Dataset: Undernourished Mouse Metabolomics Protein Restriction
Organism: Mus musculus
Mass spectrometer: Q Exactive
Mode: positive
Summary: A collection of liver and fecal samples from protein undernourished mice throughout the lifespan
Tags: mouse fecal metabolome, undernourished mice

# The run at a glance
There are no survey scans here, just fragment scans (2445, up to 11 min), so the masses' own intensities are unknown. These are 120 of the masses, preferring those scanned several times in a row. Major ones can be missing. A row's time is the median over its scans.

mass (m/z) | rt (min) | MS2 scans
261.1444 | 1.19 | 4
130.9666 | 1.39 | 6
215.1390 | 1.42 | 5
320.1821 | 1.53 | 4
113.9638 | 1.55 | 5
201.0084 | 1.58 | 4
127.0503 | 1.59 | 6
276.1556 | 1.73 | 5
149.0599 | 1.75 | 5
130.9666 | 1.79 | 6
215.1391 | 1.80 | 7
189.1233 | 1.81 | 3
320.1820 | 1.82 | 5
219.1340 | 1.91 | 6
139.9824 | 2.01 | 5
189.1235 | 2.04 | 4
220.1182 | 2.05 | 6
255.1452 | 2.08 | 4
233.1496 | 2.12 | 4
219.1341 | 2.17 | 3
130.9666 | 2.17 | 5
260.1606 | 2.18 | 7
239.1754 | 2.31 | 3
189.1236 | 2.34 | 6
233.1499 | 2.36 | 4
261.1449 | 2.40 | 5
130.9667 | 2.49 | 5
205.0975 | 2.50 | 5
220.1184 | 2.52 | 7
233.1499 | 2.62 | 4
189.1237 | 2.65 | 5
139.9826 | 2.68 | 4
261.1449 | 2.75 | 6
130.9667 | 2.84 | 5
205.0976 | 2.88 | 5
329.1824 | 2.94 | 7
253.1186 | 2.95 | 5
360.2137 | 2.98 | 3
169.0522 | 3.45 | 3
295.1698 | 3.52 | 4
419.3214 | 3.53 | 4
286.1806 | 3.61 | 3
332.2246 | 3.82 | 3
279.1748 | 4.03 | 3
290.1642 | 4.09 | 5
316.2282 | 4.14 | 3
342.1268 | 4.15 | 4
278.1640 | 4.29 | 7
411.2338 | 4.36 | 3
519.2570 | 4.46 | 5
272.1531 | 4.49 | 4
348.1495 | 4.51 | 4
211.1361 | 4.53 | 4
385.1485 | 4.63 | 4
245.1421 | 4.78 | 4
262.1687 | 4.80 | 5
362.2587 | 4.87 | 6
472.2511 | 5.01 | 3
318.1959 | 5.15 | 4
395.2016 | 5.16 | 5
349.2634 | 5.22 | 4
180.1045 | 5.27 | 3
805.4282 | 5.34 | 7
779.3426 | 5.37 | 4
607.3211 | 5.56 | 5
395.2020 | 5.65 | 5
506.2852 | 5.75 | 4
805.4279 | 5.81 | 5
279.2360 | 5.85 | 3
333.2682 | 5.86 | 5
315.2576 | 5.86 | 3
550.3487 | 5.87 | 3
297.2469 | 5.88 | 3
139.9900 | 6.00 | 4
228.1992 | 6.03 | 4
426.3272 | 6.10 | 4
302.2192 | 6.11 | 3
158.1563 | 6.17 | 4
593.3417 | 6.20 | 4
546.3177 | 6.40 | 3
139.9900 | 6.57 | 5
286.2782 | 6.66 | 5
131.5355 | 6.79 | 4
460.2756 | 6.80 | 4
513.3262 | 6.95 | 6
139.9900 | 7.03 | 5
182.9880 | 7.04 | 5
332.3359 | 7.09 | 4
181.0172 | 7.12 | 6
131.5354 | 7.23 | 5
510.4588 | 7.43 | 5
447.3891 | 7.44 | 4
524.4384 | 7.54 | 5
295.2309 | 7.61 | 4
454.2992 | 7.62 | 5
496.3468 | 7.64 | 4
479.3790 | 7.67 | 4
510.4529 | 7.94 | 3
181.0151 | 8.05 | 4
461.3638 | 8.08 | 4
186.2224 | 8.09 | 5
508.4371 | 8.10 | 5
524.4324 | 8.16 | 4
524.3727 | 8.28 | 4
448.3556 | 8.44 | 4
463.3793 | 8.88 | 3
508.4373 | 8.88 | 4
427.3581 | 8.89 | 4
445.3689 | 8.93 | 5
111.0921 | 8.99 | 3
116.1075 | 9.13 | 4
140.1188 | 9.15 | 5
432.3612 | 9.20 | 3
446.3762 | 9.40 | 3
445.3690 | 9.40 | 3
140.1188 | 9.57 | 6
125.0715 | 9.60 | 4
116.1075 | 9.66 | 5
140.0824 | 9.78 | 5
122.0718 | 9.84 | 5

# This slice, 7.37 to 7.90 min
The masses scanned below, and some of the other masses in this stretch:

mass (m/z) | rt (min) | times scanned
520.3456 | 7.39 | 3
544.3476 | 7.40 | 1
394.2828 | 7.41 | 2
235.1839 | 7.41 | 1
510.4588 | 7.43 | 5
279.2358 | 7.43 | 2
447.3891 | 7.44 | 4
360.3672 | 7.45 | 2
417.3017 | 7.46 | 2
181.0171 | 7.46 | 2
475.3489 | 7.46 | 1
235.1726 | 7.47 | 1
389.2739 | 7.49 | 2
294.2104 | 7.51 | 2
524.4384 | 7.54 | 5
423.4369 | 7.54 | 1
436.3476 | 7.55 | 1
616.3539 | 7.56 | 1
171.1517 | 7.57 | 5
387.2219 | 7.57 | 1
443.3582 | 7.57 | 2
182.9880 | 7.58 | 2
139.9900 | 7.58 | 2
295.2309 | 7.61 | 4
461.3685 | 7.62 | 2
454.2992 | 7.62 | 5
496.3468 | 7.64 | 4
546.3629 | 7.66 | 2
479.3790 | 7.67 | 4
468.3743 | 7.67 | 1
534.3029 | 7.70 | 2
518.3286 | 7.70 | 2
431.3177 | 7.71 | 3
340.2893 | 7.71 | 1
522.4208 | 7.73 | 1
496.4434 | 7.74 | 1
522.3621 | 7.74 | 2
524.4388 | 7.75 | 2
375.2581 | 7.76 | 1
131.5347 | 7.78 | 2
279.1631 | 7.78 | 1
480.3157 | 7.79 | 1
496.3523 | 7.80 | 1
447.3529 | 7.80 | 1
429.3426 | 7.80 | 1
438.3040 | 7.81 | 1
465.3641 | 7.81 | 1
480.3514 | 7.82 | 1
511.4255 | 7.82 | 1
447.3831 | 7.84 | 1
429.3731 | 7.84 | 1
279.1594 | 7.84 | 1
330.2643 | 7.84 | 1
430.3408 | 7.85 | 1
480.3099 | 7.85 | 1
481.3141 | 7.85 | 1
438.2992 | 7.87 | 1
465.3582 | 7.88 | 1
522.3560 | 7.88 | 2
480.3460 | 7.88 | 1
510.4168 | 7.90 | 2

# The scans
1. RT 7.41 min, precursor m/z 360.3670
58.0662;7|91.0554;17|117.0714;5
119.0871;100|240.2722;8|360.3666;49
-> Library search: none. No formula scored well. Low-mass fragments fit 91.0554 C7H7+, 58.0662 C3H8N+. Often a marker: 91.0554 (benzyl or tropylium); isomers are possible.

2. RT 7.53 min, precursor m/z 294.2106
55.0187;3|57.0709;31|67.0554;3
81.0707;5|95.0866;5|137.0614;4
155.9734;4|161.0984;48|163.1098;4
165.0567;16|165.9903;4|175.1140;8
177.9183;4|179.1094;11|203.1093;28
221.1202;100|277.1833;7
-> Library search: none. Ranked ion formulas (unconfirmed): C14H32NO3S+, score 0.43. Low-mass fragments fit 81.0707 C6H9+, 57.0709 C4H9+.

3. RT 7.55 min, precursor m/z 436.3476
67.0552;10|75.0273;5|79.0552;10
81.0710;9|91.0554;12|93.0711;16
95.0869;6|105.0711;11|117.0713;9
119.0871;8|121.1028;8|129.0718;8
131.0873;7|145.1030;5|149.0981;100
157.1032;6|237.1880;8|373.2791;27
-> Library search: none. No formula scored well. Low-mass fragments fit 105.0711 C8H9+, 93.0711 C7H9+, 91.0554 C7H7+, 81.0710 C6H9+, 79.0552 C6H7+, 67.0552 C5H7+.

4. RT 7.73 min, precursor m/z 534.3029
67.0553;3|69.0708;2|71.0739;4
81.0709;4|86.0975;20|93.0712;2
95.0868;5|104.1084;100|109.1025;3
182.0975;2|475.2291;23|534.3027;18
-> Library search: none. No formula scored well. Mass differences fit C3H9N to 475.2291. Low-mass fragments fit 86.0975 C5H12N+. Often a marker: 86.0975 (leucine or isoleucine immonium); isomers are possible.

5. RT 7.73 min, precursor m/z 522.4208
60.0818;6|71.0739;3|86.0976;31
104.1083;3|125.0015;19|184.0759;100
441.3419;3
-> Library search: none. No formula scored well. Low-mass fragments fit 86.0976 C5H12N+, 60.0818 C3H10N+.

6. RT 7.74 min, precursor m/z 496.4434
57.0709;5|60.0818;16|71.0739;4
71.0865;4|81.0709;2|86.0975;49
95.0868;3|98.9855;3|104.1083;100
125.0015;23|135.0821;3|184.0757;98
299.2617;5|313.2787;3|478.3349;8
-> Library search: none. No formula scored well. Low-mass fragments fit 86.0975 C5H12N+, 60.0818 C3H10N+, 57.0709 C4H9+.

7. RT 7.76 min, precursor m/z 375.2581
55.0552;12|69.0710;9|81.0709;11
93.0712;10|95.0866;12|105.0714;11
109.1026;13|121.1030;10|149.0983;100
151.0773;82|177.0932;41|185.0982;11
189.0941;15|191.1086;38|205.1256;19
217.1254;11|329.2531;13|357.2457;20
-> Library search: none. No formula scored well. Mass differences fit H2O to 357.2457, CH2O2 to 329.2531. Low-mass fragments fit 95.0866 C7H11+, 81.0709 C6H9+, 69.0710 C5H9+, 55.0552 C4H7+.

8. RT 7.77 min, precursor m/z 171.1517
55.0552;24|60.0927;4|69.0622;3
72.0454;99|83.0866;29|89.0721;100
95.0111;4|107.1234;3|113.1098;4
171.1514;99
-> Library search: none. No formula scored well. Low-mass fragments fit 89.0721 C3H9N2O+, 83.0866 C6H11+, 72.0454 C3H6NO+, 55.0552 C4H7+.

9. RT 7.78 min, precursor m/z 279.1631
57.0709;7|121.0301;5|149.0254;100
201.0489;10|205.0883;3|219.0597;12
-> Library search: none. Ranked ion formulas (unconfirmed): C16H24ClN2+, score 0.09. Low-mass fragments fit 57.0709 C4H9+.

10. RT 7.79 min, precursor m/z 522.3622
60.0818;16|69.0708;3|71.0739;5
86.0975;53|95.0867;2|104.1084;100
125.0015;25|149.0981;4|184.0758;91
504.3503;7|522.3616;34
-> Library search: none. No formula scored well. Low-mass fragments fit 86.0975 C5H12N+, 60.0818 C3H10N+.

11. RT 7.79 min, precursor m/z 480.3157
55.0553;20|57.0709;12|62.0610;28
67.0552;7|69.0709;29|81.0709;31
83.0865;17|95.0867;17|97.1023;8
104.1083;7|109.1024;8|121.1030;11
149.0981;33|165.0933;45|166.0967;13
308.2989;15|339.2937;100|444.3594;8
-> Tentative composition C27H46NO4S+. The call may need more than this one scan. Estimated probability 0.62.
Peak formulas, by exact mass: 55.0553 C4H7+; 57.0709 C4H9+; 62.0610 C2H8NO+; 67.0552 C5H7+; 69.0709 C5H9+; 81.0709 C6H9+; 83.0865 C6H11+; 95.0867 C7H11+; 97.1023 C7H13+; 109.1024 C8H13+; 165.0933 C7H17O2S+

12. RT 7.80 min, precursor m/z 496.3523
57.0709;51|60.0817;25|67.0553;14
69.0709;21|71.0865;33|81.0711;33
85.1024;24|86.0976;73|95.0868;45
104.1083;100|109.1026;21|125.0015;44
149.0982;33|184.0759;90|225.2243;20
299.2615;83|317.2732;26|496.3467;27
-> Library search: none. No formula scored well. Low-mass fragments fit 95.0868 C7H11+, 86.0976 C5H12N+, 85.1024 C6H13+, 81.0711 C6H9+, 71.0865 C5H11+, 69.0709 C5H9+, 67.0553 C5H7+, 60.0817 C3H10N+, 57.0709 C4H9+.

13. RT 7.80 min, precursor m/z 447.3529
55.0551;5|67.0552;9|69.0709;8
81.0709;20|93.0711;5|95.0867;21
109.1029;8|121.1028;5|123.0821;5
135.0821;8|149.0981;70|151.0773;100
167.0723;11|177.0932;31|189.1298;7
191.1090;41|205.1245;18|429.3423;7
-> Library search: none. No formula scored well. Low-mass fragments fit 95.0867 C7H11+, 93.0711 C7H9+, 81.0709 C6H9+, 69.0709 C5H9+, 67.0552 C5H7+.

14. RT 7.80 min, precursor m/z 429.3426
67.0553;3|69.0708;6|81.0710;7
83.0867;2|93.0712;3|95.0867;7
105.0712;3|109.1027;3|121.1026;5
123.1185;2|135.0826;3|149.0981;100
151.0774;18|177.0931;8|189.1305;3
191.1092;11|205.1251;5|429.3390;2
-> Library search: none. No formula scored well. Low-mass fragments fit 95.0867 C7H11+, 81.0710 C6H9+, 69.0708 C5H9+.

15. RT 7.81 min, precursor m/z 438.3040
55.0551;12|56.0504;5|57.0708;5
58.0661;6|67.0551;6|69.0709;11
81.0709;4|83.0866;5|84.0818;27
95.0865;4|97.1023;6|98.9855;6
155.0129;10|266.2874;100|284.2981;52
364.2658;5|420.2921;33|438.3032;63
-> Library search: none. No formula scored well. Mass differences fit H2O to 420.2921. Low-mass fragments fit 97.1023 C7H13+, 84.0818 C5H10N+, 83.0866 C6H11+, 69.0709 C5H9+, 67.0551 C5H7+, 58.0661 C3H8N+, 57.0708 C4H9+, 56.0504 C3H6N+, 55.0551 C4H7+. Often a marker: 84.0818 (lysine or pipecolate immonium); isomers are possible.

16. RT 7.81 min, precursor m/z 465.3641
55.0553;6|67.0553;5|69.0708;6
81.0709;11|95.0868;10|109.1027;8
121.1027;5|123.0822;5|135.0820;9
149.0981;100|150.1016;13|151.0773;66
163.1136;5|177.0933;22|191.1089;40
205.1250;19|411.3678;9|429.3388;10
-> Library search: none. No formula scored well. Low-mass fragments fit 95.0868 C7H11+, 81.0709 C6H9+, 69.0708 C5H9+, 67.0553 C5H7+, 55.0553 C4H7+.

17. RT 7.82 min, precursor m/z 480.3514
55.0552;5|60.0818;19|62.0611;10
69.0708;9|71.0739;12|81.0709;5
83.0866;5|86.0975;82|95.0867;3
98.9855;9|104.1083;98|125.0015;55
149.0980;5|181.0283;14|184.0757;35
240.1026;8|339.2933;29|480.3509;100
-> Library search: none. No formula scored well. Low-mass fragments fit 86.0975 C5H12N+, 81.0709 C6H9+, 69.0708 C5H9+, 62.0611 C2H8NO+, 60.0818 C3H10N+, 55.0552 C4H7+.

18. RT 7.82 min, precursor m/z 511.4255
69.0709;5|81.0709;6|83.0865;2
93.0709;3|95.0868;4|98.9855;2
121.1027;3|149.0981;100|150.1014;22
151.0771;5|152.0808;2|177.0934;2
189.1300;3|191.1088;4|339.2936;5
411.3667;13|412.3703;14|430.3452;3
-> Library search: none. No formula scored well. Low-mass fragments fit 81.0709 C6H9+, 69.0709 C5H9+.

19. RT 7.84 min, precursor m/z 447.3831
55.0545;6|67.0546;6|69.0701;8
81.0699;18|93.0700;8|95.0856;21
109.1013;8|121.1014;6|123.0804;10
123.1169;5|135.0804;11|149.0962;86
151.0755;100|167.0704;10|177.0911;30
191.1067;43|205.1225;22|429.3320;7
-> Ion C29H51O3+, likely [M+H]+ of C29H50O3; structure open. Estimated probability 0.78. Class: Prenol lipids.
Peak formulas, by exact mass: 55.0545 C4H7+; 67.0546 C5H7+; 69.0701 C5H9+; 81.0699 C6H9+; 93.0700 C7H9+; 95.0856 C7H11+; 109.1013 C8H13+; 121.1014 C9H13+; 123.0804 C8H11O+; 123.1169 C9H15+; 135.0804 C9H11O+; 149.0962 C10H13O+; 151.0755 C9H11O2+; 167.0704 C9H11O3+; 177.0911 C11H13O2+; 191.1067 C12H15O2+; 205.1225 C13H17O2+

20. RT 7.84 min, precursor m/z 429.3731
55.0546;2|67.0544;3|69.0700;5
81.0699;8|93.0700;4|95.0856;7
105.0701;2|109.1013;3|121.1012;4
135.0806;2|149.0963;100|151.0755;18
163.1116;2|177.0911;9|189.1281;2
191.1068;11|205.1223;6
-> Composition C29H49O2+; not identified further. Estimated probability 0.99. Class: Prenol lipids.
Peak formulas, by exact mass: 69.0700 C5H9+; 81.0699 C6H9+; 95.0856 C7H11+; 121.1012 C9H13+; 149.0963 C10H13O+; 151.0755 C9H11O2+; 177.0911 C11H13O2+; 191.1068 C12H15O2+; 205.1223 C13H17O2+

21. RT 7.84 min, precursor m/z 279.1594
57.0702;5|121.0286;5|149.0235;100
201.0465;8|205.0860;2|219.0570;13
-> [M+H]+ of C16H22O4; probably Dibutyl phthalate, CCCCOC(=O)c1ccccc1C(=O)OCCCC or a near isomer. Estimated probability 0.82. Class: Benzene and substituted derivatives.
Peak formulas, by exact mass: 57.0702 C4H9+; 121.0286 C7H5O2+ (loss of C9H18O2); 149.0235 C8H5O3+ (loss of C8H18O)

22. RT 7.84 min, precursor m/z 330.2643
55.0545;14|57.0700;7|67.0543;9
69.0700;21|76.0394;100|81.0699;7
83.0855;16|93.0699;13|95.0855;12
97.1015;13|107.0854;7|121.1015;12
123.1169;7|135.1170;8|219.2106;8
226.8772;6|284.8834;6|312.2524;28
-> C18H35NO4, [M+H]+: 3-hydroxyhexadecanoyl glycine or an isomer (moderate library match). CCCCCCCCCCCCCC(O)CC(=O)NCC(=O)O Chain, branch and double-bond positions are not determined. Belongs to Organic acids and derivatives > Carboxylic acids and derivatives.
Peak formulas, by exact mass: 55.0545 C4H7+; 57.0700 C4H9+; 67.0543 C5H7+; 69.0700 C5H9+; 76.0394 C2H6NO2+; 81.0699 C6H9+; 83.0855 C6H11+; 93.0699 C7H9+; 95.0855 C7H11+; 97.1015 C7H13+; 107.0854 C8H11+; 121.1015 C9H13+; 123.1169 C9H15+; 135.1170 C10H15+; 219.2106 C16H27+; 312.2524 C18H34NO3+ (loss of H2O)

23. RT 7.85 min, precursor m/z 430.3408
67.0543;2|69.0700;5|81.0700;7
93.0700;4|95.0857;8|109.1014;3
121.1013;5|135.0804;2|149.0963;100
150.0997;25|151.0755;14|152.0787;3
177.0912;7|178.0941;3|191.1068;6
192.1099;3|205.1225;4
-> Tentative composition C28H45O3+. What was isolated is the M+1 isotope of that ion. Estimated probability 0.67.

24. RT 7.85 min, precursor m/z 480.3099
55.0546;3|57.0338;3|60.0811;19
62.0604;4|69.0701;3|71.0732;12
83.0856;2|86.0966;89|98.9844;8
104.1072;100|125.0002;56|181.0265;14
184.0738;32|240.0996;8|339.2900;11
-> Composition C23H47NO7P+; not identified further. Estimated probability 1.00. Class: Glycerophospholipids.
Peak formulas, by exact mass: 60.0811 C3H10N+; 86.0966 C5H12N+; 98.9844 H4O4P+; 104.1072 C5H14NO+; 125.0002 C2H6O4P+; 181.0265 C5H10O5P+; 184.0738 C5H15NO4P+; 240.0996 C8H19NO5P+; 339.2900 C21H39O3+ (loss of C2H8NO4P)

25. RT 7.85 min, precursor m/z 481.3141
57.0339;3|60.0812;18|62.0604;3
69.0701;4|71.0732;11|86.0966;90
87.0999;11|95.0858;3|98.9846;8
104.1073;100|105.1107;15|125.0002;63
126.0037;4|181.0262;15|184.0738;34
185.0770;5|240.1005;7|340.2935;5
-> Composition C23H47NO7P+; not identified further. Estimated probability 0.98. Class: Glycerophospholipids. What was isolated is the M+1 isotope of that ion.

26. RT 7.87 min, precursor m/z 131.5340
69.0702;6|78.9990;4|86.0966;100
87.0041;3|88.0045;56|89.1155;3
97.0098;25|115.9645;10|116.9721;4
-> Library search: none. No formula scored well.

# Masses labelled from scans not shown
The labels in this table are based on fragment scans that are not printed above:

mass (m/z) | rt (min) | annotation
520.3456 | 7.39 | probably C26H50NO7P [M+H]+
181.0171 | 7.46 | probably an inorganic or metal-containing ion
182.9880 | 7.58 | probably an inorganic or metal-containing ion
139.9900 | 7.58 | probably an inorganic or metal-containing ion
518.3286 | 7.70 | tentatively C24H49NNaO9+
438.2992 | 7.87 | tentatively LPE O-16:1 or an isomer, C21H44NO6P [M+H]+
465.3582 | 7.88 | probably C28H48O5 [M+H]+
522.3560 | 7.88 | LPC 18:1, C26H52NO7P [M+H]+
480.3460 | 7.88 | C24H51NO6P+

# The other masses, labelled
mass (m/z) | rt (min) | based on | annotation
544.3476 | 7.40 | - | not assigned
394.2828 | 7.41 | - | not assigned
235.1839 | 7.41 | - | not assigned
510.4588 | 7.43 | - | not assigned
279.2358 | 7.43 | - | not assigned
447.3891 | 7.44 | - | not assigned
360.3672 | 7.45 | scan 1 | not assigned
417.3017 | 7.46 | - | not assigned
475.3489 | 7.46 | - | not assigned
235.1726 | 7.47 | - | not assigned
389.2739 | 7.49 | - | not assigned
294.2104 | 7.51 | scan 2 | not assigned
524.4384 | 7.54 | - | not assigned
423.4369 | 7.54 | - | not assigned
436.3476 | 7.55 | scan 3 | not assigned
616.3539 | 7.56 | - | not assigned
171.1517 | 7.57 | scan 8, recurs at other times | not assigned (perhaps background, or a peak's tail)
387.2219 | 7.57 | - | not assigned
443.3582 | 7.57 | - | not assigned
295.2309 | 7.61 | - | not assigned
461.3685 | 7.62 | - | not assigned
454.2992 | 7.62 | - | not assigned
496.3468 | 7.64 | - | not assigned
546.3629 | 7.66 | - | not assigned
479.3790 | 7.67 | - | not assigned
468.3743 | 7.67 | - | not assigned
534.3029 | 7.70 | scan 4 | not assigned
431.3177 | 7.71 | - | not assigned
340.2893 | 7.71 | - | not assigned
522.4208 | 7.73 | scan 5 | not assigned
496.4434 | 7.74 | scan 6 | not assigned
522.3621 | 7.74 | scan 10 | not assigned
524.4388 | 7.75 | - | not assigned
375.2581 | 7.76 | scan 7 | not assigned
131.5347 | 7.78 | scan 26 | not assigned
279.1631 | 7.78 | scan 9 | not assigned
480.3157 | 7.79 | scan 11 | tentatively C27H46NO4S+
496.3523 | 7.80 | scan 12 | not assigned
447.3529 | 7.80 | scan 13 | not assigned
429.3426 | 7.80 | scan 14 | not assigned
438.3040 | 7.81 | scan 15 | not assigned
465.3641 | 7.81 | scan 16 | not assigned
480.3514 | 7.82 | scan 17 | not assigned
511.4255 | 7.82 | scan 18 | not assigned
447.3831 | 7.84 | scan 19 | probably C29H50O3 [M+H]+
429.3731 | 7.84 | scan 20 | C29H49O2+
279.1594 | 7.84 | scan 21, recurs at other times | likely Dibutyl phthalate or an isomer, C16H22O4 [M+H]+, usually a lab contaminant (perhaps background, or a peak's tail)
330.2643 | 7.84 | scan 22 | tentatively 3-hydroxyhexadecanoyl glycine or an isomer, C18H35NO4 [M+H]+
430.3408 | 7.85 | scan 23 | perhaps an isotope peak of C28H45O3+
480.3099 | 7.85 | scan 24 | C23H47NO7P+
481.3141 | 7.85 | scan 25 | perhaps an isotope peak of C23H47NO7P+
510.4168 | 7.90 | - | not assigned